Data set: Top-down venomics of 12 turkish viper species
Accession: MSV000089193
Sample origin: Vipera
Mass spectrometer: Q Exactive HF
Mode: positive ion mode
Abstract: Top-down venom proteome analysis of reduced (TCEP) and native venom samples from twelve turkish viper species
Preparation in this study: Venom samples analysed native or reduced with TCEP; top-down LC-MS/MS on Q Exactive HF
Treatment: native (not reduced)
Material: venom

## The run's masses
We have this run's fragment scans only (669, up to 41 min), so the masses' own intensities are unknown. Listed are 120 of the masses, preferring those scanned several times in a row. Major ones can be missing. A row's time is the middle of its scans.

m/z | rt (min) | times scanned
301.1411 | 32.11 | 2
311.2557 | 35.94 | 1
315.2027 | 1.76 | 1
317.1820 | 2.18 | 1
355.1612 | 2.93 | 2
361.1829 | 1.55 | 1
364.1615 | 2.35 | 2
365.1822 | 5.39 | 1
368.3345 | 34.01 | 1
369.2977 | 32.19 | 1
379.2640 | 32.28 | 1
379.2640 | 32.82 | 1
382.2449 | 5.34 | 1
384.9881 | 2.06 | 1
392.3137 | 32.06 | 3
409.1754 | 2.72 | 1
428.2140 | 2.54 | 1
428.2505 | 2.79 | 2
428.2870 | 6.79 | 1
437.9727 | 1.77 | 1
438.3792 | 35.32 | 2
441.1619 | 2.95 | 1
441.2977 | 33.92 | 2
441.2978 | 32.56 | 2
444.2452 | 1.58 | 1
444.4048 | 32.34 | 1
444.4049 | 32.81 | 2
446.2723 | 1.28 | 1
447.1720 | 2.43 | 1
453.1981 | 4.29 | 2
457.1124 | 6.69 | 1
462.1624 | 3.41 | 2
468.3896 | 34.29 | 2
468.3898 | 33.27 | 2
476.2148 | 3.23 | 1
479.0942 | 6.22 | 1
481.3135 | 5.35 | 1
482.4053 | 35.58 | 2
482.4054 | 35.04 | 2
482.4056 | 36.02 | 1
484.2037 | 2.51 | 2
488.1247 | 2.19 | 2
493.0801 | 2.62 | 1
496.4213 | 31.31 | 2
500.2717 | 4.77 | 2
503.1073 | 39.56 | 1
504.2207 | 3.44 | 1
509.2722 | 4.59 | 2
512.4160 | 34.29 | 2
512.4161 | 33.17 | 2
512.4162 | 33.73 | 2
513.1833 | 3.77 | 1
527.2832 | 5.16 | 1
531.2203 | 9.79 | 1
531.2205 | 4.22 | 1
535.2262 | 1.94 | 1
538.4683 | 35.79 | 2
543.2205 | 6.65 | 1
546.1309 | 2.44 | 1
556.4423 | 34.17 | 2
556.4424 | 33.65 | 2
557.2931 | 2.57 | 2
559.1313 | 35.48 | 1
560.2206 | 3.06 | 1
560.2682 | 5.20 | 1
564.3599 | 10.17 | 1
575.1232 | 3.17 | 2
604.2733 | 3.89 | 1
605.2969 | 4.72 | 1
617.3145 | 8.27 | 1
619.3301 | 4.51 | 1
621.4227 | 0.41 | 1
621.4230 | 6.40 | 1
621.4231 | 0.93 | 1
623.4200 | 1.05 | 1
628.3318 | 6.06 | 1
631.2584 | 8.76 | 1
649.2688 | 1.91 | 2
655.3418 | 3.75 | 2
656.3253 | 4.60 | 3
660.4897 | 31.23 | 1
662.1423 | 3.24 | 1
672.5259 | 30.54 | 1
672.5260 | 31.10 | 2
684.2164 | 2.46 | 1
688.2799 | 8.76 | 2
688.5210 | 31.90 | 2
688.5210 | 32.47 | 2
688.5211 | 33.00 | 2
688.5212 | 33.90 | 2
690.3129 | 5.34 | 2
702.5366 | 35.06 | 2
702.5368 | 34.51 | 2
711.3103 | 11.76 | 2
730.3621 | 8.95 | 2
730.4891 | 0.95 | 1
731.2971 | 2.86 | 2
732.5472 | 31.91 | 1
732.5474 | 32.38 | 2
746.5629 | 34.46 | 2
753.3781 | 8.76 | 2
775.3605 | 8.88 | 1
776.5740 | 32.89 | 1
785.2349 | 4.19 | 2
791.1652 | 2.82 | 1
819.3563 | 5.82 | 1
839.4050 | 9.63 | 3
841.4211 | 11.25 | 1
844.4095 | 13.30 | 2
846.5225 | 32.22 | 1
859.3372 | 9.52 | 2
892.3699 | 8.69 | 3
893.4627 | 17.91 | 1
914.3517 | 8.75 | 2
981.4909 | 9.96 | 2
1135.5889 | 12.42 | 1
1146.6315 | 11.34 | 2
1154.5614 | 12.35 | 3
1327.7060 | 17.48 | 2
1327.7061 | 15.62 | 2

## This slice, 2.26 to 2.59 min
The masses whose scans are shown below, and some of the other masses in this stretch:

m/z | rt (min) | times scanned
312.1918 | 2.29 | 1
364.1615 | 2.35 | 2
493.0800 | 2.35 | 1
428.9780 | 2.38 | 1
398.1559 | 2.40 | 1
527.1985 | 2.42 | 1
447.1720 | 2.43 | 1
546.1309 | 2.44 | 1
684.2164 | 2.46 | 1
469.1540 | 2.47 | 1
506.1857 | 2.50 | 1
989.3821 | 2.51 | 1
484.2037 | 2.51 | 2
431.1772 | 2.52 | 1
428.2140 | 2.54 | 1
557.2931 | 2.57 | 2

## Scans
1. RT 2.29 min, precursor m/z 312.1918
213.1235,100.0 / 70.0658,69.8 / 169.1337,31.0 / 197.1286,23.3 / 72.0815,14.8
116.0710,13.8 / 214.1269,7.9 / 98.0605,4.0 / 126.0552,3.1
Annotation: Level 2: Val-pro-pro | C15H25N3O4 | [M+H]+ | CC(C)C(N)C(=O)N1CCCC1C(=O)N1CCCC1C(=O)O.
Peaks: 70.0658 C4H8N+ pyrrolinium (proline/pyrrolidine immonium) | 72.0815 C4H10N+ valine immonium | 116.0710 C5H10NO2+ (*N1CCCC1C(=O)O) | 169.1337 C9H17N2O+ (*C1CCCN1C(=O)C(N)C(C)C) | 197.1286 C10H17N2O2+ (*C(=O)C1CCCN1C(=O)C(N)C(C)C) | 213.1235 C10H17N2O3+ (*N1CCCC1C(=O)N1CCCC1C(=O)O)

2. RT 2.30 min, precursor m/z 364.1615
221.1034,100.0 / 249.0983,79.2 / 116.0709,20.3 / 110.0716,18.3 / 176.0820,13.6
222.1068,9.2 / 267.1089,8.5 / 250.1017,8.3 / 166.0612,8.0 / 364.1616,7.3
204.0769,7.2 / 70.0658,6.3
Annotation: Pglu-his-pro, C16H21N5O5, [M+H]+, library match (level 2). SMILES N1(C(=O)C(Cc2cnc[nH]2)NC(=O)C2CCC(=O)N2)CCCC1C(=O)O.
Peaks: 70.0658 C4H8N+ pyrrolinium (proline/pyrrolidine immonium) | 110.0716 C5H8N3+ histidine immonium | 116.0709 C5H10NO2+ | 166.0612 C7H8N3O2+ | 176.0820 C9H10N3O+ | 204.0769 C10H10N3O2+ | 221.1034 C10H13N4O2+ (*C(Cc1cnc[nH]1)NC(=O)C1CCC(=O)N1) | 249.0983 C11H13N4O3+ | 267.1089 C11H15N4O4+ (C5H7NO lost) | 364.1616 C16H22N5O5+ precursor

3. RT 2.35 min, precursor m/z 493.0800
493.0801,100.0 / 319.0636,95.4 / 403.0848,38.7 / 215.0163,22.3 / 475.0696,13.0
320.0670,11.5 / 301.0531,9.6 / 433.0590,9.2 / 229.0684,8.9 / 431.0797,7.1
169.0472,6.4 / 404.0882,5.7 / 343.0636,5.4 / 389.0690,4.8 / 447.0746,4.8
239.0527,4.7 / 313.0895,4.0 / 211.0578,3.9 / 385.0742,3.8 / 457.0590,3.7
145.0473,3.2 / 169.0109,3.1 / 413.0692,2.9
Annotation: Ion C16H22NaO16+, likely [M+Na]+ of C16H22O16; structure open. (p = 0.99).
Structure candidates for C16H22O16 [M+Na]+, most likely first: O=C(O)CC(O)(CC(=O)OCC(O)C(O)COC(=O)CC(O)(CC(=O)O)C(=O)O)C(=O)O (in silico) 18% | O=C(O)CC(O)(CC(=O)OCC(O)C(CO)OC(=O)CC(O)(CC(=O)O)C(=O)O)C(=O)O (in silico) 3% | something else 79%
Peaks: 169.0472 C6H10NaO4+ | 211.0578 C8H12NaO5+ | 215.0163 C6H8NaO7+ | 229.0684 C8H14NaO6+ | 239.0527 C9H12NaO6+ | 301.0531 C10H14NaO9+ | 313.0895 C12H18NaO8+ | 319.0636 C10H16NaO10+ | 343.0636 C12H16NaO10+ | 389.0690 C13H18NaO12+ | 403.0848 C14H20NaO12+ (C2H2O4 lost) | 431.0797 C15H20NaO13+ (CH2O3 lost) | 433.0590 C14H18NaO14+ (C2H4O2 lost) | 447.0746 C15H20NaO14+ (CH2O2 lost) | 475.0696 C16H20NaO15+ (H2O lost) | 493.0801 C16H22NaO16+ precursor

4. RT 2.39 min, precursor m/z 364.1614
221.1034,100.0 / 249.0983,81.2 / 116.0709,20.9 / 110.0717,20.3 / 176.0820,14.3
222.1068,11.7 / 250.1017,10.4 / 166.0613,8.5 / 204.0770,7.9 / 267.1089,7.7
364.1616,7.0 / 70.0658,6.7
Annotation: Neutral formula C16H21N5O5 ([M+H]+); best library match Pglu-his-pro, SMILES C(=O)(C(Cc1cnc[nH]1)NC(=O)C1CCC(=O)N1)N1CCCC1C(=O)O.
Peaks: 70.0658 C4H8N+ pyrrolinium (proline/pyrrolidine immonium) | 110.0717 C5H8N3+ histidine immonium | 116.0709 C5H10NO2+ | 166.0613 C7H8N3O2+ | 176.0820 C9H10N3O+ | 204.0770 C10H10N3O2+ | 221.1034 C10H13N4O2+ (*C(Cc1cnc[nH]1)NC(=O)C1CCC(=O)N1) | 249.0983 C11H13N4O3+ | 267.1089 C11H15N4O4+ (C5H7NO lost) | 364.1616 C16H22N5O5+ precursor

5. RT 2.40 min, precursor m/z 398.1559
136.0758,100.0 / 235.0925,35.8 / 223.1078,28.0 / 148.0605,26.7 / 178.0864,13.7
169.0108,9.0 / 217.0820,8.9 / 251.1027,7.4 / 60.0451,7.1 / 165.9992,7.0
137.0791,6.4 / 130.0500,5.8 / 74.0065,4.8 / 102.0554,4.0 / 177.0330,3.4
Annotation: [M+H]+ of C17H23N3O8; a weak lead is Tyr-Ser-Glu, NC(Cc1ccc(O)cc1)C(=O)NC(CO)C(=O)NC(CCC(=O)O)C(=O)O or something close to it. (p = 0.65).
Peaks: 60.0451 C2H6NO+ | 130.0500 C5H8NO3+ | 136.0758 C8H10NO+ | 148.0605 C5H10NO4+ | 165.9992 C3H4NO7+ | 178.0864 C10H12NO2+ | 217.0820 C8H13N2O5+ | 223.1078 C11H15N2O3+ | 235.0925 C8H15N2O6+ | 251.1027 C12H15N2O4+

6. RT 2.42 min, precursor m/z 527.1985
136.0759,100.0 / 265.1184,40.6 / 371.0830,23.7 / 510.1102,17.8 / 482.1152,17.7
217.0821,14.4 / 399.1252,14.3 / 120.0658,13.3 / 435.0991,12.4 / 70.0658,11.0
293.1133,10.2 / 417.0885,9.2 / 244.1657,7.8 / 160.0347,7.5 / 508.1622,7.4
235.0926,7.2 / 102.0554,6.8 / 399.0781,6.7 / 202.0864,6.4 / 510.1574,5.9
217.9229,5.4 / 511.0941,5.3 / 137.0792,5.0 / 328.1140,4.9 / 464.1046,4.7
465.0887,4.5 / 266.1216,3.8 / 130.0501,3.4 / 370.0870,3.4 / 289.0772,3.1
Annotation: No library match. No formula scored well. Fragments with one fitting formula: 136.0759 C8H10NO+, 120.0658 C4H10NO3+, 102.0554 C4H8NO2+, 70.0658 C4H8N+. Commonly read as 136.0759 (tyrosine immonium), though other structures fit.

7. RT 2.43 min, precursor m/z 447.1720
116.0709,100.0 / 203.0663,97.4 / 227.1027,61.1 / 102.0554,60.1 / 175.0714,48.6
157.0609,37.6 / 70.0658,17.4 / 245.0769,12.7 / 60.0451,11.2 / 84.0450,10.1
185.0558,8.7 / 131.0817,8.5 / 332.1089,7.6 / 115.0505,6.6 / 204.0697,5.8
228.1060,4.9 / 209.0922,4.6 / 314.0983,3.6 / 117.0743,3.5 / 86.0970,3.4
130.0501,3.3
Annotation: Ion C17H27N4O10+, likely [M+H]+ of C17H26N4O10; structure open. (p = 1.00).
Structure candidates for C17H26N4O10 [M+H]+, most likely first: NC(CO)C(=O)NC(CC(=O)O)C(=O)NC(CCC(=O)O)C(=O)N1CCCC1C(=O)O (in silico) 16% | something else 84%
Peaks: 60.0451 C2H6NO+ | 70.0658 C4H8N+ | 84.0450 C4H6NO+ | 102.0554 C4H8NO2+ | 115.0505 C4H7N2O2+ | 116.0709 C5H10NO2+ | 131.0817 C5H11N2O2+ | 157.0609 C6H9N2O3+ | 175.0714 C6H11N2O4+ | 185.0558 C7H9N2O4+ | 203.0663 C7H11N2O5+ | 209.0922 C10H13N2O3+ | 227.1027 C10H15N2O4+ | 245.0769 C9H13N2O6+ | 332.1089 C12H18N3O8+

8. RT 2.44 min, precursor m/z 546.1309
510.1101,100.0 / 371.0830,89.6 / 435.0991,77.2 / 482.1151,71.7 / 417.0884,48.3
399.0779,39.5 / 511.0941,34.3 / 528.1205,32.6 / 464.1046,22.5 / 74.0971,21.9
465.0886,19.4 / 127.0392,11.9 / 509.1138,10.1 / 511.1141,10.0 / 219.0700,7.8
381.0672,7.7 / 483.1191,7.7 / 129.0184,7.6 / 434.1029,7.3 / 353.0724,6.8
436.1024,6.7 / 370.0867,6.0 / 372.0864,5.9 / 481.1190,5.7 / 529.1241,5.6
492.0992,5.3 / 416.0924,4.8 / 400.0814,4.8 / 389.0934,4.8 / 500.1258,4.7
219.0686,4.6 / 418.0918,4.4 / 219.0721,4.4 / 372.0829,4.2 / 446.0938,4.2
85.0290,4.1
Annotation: Formula only (level 4): ion C18H28NO18+; adduct uncertain.
Peaks: 74.0971 C4H12N+ | 85.0290 C4H5O2+ | 127.0392 C6H7O3+ | 129.0184 C5H5O4+ | 353.0724 C12H17O12+ | 371.0830 C12H19O13+ | 381.0672 C13H17O13+ | 389.0934 C12H21O14+ | 399.0779 C13H19O14+ | 417.0884 C13H21O15+ | 435.0991 C13H23O16+ | 446.0938 C17H20NO13+ | 464.1046 C17H22NO14+ | 465.0886 C17H21O15+ | 482.1151 C17H24NO15+ (CH2O2 + H2O lost) | 492.0992 C18H22NO15+ (3 H2O lost) | 500.1258 C17H26NO16+ (CH2O2 lost) | 510.1101 C18H24NO16+ (2 H2O lost) | 511.0941 C18H23O17+ (H2O + NH3 lost) | 528.1205 C18H26NO17+ (H2O lost)

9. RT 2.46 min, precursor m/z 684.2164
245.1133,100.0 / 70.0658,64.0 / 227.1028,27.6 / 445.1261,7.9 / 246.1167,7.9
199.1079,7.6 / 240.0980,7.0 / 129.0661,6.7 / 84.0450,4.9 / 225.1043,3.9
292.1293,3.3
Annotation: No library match. No formula scored well. Fragments with one fitting formula: 129.0661 C5H9N2O2+, 70.0658 C4H8N+. Commonly read as 70.0658 (proline immonium), though other structures fit.

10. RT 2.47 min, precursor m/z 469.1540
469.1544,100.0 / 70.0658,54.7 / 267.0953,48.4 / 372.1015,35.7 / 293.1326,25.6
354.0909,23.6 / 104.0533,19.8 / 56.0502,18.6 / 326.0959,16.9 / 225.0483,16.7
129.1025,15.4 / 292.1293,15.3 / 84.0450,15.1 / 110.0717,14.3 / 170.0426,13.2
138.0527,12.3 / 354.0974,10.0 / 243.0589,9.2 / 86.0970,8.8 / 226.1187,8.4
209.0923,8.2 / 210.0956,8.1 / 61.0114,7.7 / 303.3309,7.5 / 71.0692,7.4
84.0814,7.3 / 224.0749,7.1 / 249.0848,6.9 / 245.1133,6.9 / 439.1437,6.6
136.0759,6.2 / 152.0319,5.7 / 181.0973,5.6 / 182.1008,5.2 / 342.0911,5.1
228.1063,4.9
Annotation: Comes out with scan 7, and the two masses fit one molecule, C17H26N4O10, as [M+H]+ there and [M+Na]+ here. The ion is then C17H26N4NaO10+.
Peaks: 56.0502 C3H6N+ | 70.0658 C4H8N+ | 84.0450 C4H6NO+ | 84.0814 C5H10N+ | 86.0970 C5H12N+ | 110.0717 C5H8N3+ | 129.1025 C6H13N2O+ | 136.0759 C8H10NO+ | 138.0527 C5H9NNaO2+ | 152.0319 C5H7NNaO3+ | 170.0426 C5H9NNaO4+ | 181.0973 C9H13N2O2+ | 209.0923 C10H13N2O3+ | 225.0483 C7H10N2NaO5+ | 226.1187 C10H16N3O3+ | 243.0589 C7H12N2NaO6+ | 245.1133 C10H17N2O5+ | 249.0848 C10H14N2NaO4+ | 267.0953 C10H16N2NaO5+ | 292.1293 C14H18N3O4+ | 293.1326 C9H22N2NaO7+ | 326.0959 C11H17N3NaO7+ | 342.0911 C11H17N3NaO8+ | 354.0909 C12H17N3NaO8+ | 372.1015 C12H19N3NaO9+ (C5H7NO lost) | 439.1437 C16H24N4NaO9+ (CH2O lost) | 469.1544 C17H26N4NaO10+ precursor

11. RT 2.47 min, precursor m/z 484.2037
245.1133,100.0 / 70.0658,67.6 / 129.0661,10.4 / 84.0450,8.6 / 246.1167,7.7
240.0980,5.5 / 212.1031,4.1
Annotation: The ion is C20H30N5O9+. (p = 1.00).
Peaks: 70.0658 C4H8N+ | 84.0450 C4H6NO+ | 129.0661 C5H9N2O2+ | 212.1031 C9H14N3O3+ | 240.0980 C10H14N3O4+ | 245.1133 C10H17N2O5+

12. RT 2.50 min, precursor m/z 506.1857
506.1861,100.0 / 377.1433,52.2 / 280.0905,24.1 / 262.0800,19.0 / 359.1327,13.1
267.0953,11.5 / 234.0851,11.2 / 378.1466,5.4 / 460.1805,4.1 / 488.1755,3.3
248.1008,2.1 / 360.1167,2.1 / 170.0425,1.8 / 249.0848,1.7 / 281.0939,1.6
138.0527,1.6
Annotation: Ion C20H29N5NaO9+, likely [M+Na]+ of C20H29N5O9; structure open. Another ion of the same compound would help confirm this. (p = 0.92).
Peaks: 234.0851 C9H13N3NaO3+ | 248.1008 C10H15N3NaO3+ | 262.0800 C10H13N3NaO4+ | 267.0953 C10H16N2NaO5+ | 280.0905 C10H15N3NaO5+ | 377.1433 C15H22N4NaO6+ | 460.1805 C19H27N5NaO7+ (CH2O2 lost) | 488.1755 C20H27N5NaO8+ (H2O lost) | 506.1861 C20H29N5NaO9+ precursor

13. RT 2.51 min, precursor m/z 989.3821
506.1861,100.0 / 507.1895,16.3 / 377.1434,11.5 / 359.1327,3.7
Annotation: Appears at about the same time as scan 12, and together they fit one molecule, C20H29N5O9, as [M+Na]+ there and [2M+Na]+ here. That would make the ion C40H58N10NaO18+.

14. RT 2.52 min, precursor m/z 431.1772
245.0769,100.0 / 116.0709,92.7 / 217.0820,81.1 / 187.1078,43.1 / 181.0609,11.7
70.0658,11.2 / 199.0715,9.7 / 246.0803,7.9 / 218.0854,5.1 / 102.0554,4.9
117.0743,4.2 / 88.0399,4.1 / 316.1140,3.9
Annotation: Ion C17H27N4O9+, likely [M+H]+ of C17H26N4O9; structure open. (p = 1.00). Likely class: Polypeptides.
Structure candidates for C17H26N4O9 [M+H]+, most likely first: CC(NC(=O)C(CCC(=O)O)NC(=O)C(N)CC(=O)O)C(=O)N1CCCC1C(=O)O (in silico) 11% | something else 89%
Peaks: 70.0658 C4H8N+ | 88.0399 C3H6NO2+ | 102.0554 C4H8NO2+ | 116.0709 C5H10NO2+ | 181.0609 C8H9N2O3+ | 187.1078 C8H15N2O3+ | 199.0715 C8H11N2O4+ | 217.0820 C8H13N2O5+ | 245.0769 C9H13N2O6+

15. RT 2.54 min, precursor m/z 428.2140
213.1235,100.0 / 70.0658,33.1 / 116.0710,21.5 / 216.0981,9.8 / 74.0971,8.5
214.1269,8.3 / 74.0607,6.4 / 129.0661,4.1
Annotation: Ion C18H30N5O7+, likely [M+H]+ of C18H29N5O7; structure open. (p = 0.98). Likely class: Polypeptides.
Peaks: 70.0658 C4H8N+ | 74.0607 C3H8NO+ | 74.0971 C4H12N+ | 116.0710 C5H10NO2+ | 129.0661 C5H9N2O2+ | 213.1235 C10H17N2O3+ | 216.0981 C8H14N3O4+

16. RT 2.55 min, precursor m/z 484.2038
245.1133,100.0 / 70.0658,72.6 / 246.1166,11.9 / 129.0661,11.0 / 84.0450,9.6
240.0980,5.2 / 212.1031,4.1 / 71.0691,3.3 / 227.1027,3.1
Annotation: Comes out with scan 12, and together they fit one molecule, C20H29N5O9, as [M+Na]+ there and [M+H]+ here. So this ion is probably C20H30N5O9+.
Peaks: 70.0658 C4H8N+ | 84.0450 C4H6NO+ | 129.0661 C5H9N2O2+ | 212.1031 C9H14N3O3+ | 240.0980 C10H14N3O4+ | 245.1133 C10H17N2O5+

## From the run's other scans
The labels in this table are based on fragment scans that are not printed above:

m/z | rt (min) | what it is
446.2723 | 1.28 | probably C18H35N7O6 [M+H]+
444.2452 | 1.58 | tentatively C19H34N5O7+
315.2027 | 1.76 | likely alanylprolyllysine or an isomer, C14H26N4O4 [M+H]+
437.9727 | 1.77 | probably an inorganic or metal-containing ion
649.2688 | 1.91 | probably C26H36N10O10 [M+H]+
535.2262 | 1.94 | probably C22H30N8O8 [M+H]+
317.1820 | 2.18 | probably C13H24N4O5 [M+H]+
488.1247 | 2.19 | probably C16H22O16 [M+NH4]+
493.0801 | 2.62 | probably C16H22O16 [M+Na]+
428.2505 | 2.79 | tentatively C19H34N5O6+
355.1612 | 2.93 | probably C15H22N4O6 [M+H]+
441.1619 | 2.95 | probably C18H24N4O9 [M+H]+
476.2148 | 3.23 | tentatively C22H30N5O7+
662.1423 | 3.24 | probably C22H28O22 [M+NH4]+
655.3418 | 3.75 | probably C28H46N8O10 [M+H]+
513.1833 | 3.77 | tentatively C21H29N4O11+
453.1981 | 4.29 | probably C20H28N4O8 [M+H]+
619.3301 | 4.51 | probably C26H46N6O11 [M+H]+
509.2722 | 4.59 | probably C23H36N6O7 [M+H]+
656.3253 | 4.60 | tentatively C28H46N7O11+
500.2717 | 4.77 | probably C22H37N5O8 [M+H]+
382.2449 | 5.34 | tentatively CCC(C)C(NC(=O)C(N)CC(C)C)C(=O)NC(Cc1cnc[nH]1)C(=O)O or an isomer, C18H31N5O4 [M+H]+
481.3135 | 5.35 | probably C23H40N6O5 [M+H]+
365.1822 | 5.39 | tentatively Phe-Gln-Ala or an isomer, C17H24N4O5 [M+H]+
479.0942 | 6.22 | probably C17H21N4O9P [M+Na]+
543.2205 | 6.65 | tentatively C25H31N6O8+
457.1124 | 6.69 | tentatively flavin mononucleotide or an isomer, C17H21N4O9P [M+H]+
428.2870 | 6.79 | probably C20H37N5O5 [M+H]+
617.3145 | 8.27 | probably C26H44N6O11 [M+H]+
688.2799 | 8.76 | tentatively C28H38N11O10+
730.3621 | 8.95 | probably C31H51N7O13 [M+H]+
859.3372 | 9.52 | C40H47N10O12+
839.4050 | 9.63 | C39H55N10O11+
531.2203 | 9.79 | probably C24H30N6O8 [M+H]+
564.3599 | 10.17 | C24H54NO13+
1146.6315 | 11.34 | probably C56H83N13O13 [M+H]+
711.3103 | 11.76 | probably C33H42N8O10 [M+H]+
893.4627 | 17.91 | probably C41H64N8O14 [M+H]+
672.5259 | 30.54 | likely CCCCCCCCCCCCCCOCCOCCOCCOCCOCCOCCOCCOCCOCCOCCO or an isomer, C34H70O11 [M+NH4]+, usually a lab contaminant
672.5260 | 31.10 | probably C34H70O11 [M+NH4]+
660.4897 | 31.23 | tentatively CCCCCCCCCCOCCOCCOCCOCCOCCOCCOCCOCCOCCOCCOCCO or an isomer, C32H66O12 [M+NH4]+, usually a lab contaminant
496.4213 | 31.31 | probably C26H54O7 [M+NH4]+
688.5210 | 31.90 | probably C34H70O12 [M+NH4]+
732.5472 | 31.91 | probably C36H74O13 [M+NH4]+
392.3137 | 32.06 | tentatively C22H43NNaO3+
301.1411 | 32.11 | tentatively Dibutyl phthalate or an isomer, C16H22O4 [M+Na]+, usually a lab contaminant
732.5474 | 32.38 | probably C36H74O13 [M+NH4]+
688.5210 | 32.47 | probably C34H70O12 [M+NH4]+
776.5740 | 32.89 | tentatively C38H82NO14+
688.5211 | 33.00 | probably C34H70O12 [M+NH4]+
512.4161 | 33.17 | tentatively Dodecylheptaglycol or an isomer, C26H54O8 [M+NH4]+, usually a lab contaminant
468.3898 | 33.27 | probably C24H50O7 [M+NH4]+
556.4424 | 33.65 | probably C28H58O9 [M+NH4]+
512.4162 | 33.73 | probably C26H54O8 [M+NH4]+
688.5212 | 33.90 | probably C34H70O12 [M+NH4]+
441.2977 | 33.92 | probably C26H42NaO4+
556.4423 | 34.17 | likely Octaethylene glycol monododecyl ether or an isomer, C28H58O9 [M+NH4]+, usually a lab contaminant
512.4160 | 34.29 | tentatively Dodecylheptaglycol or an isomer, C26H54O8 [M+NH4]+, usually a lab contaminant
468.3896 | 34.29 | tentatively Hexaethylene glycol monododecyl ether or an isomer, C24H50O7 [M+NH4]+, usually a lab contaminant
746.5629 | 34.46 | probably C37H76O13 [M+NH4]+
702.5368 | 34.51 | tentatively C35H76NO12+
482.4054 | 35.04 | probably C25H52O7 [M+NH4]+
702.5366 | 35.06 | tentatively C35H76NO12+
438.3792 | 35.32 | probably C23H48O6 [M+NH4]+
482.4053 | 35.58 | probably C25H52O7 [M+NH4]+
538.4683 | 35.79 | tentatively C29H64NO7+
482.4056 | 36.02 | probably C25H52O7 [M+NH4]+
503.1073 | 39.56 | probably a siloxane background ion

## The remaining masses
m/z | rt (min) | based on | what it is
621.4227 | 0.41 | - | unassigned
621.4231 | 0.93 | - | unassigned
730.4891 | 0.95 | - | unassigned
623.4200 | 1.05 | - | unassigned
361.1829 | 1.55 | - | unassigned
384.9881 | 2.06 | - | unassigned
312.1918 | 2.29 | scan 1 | putatively Val-pro-pro, C15H25N3O4 [M+H]+
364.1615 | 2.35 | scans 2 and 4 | putatively Pglu-his-pro, C16H21N5O5 [M+H]+
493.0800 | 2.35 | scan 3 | probably C16H22O16 [M+Na]+
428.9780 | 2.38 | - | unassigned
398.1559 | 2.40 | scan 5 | tentatively Tyr-Ser-Glu or an isomer, C17H23N3O8 [M+H]+
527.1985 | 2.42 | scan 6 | unassigned
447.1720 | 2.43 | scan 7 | probably C17H26N4O10 [M+H]+
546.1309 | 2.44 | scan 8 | C18H28NO18+
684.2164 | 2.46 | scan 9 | unassigned
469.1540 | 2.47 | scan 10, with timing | probably [M+Na]+ of the molecule that gives 447.1720 (C17H26N4O10)
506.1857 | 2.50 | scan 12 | probably C20H29N5O9 [M+Na]+
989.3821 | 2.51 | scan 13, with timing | probably [2M+Na]+ of the molecule that gives 506.1857 (C20H29N5O9)
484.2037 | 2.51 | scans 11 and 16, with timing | probably [M+H]+ of the molecule that gives 506.1857 (C20H29N5O9)
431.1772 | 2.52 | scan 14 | probably C17H26N4O9 [M+H]+
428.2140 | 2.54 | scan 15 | probably C18H29N5O7 [M+H]+
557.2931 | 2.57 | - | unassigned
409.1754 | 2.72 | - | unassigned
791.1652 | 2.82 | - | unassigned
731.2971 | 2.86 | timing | probably [2M+Na]+ of the molecule that gives 355.1612 (C15H22N4O6)
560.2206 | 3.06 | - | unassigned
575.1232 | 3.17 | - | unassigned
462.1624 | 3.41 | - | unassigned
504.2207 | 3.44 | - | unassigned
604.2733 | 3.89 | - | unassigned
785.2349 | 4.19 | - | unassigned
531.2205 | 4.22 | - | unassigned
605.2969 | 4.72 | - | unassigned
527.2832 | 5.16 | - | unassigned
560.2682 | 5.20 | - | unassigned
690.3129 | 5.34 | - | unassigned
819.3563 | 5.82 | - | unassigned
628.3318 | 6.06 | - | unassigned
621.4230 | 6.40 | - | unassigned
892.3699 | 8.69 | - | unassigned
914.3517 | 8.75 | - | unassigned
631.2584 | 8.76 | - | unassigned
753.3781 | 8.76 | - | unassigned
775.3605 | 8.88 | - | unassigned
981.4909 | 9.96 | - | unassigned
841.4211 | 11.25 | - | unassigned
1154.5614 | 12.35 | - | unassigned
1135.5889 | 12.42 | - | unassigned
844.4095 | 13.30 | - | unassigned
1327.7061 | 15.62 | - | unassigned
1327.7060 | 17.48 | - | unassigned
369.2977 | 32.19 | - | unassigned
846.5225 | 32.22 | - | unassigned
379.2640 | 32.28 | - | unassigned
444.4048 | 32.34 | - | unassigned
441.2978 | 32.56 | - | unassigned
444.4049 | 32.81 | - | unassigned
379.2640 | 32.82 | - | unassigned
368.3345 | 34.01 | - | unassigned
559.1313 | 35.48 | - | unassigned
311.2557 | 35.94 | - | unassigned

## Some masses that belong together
- At 2.43 min, 2 masses probably come from one molecule, C17H26N4O10: 447.1720 [M+H]+ and 469.1540 [M+Na]+.
- At 2.50 min, 3 masses probably come from one molecule, C20H29N5O9: 506.1857 [M+Na]+, 484.2037 [M+H]+ and 989.3821 [2M+Na]+.
- At 2.93 min, 2 masses probably come from one molecule, C15H22N4O6: 355.1612 [M+H]+ and 731.2971 [2M+Na]+.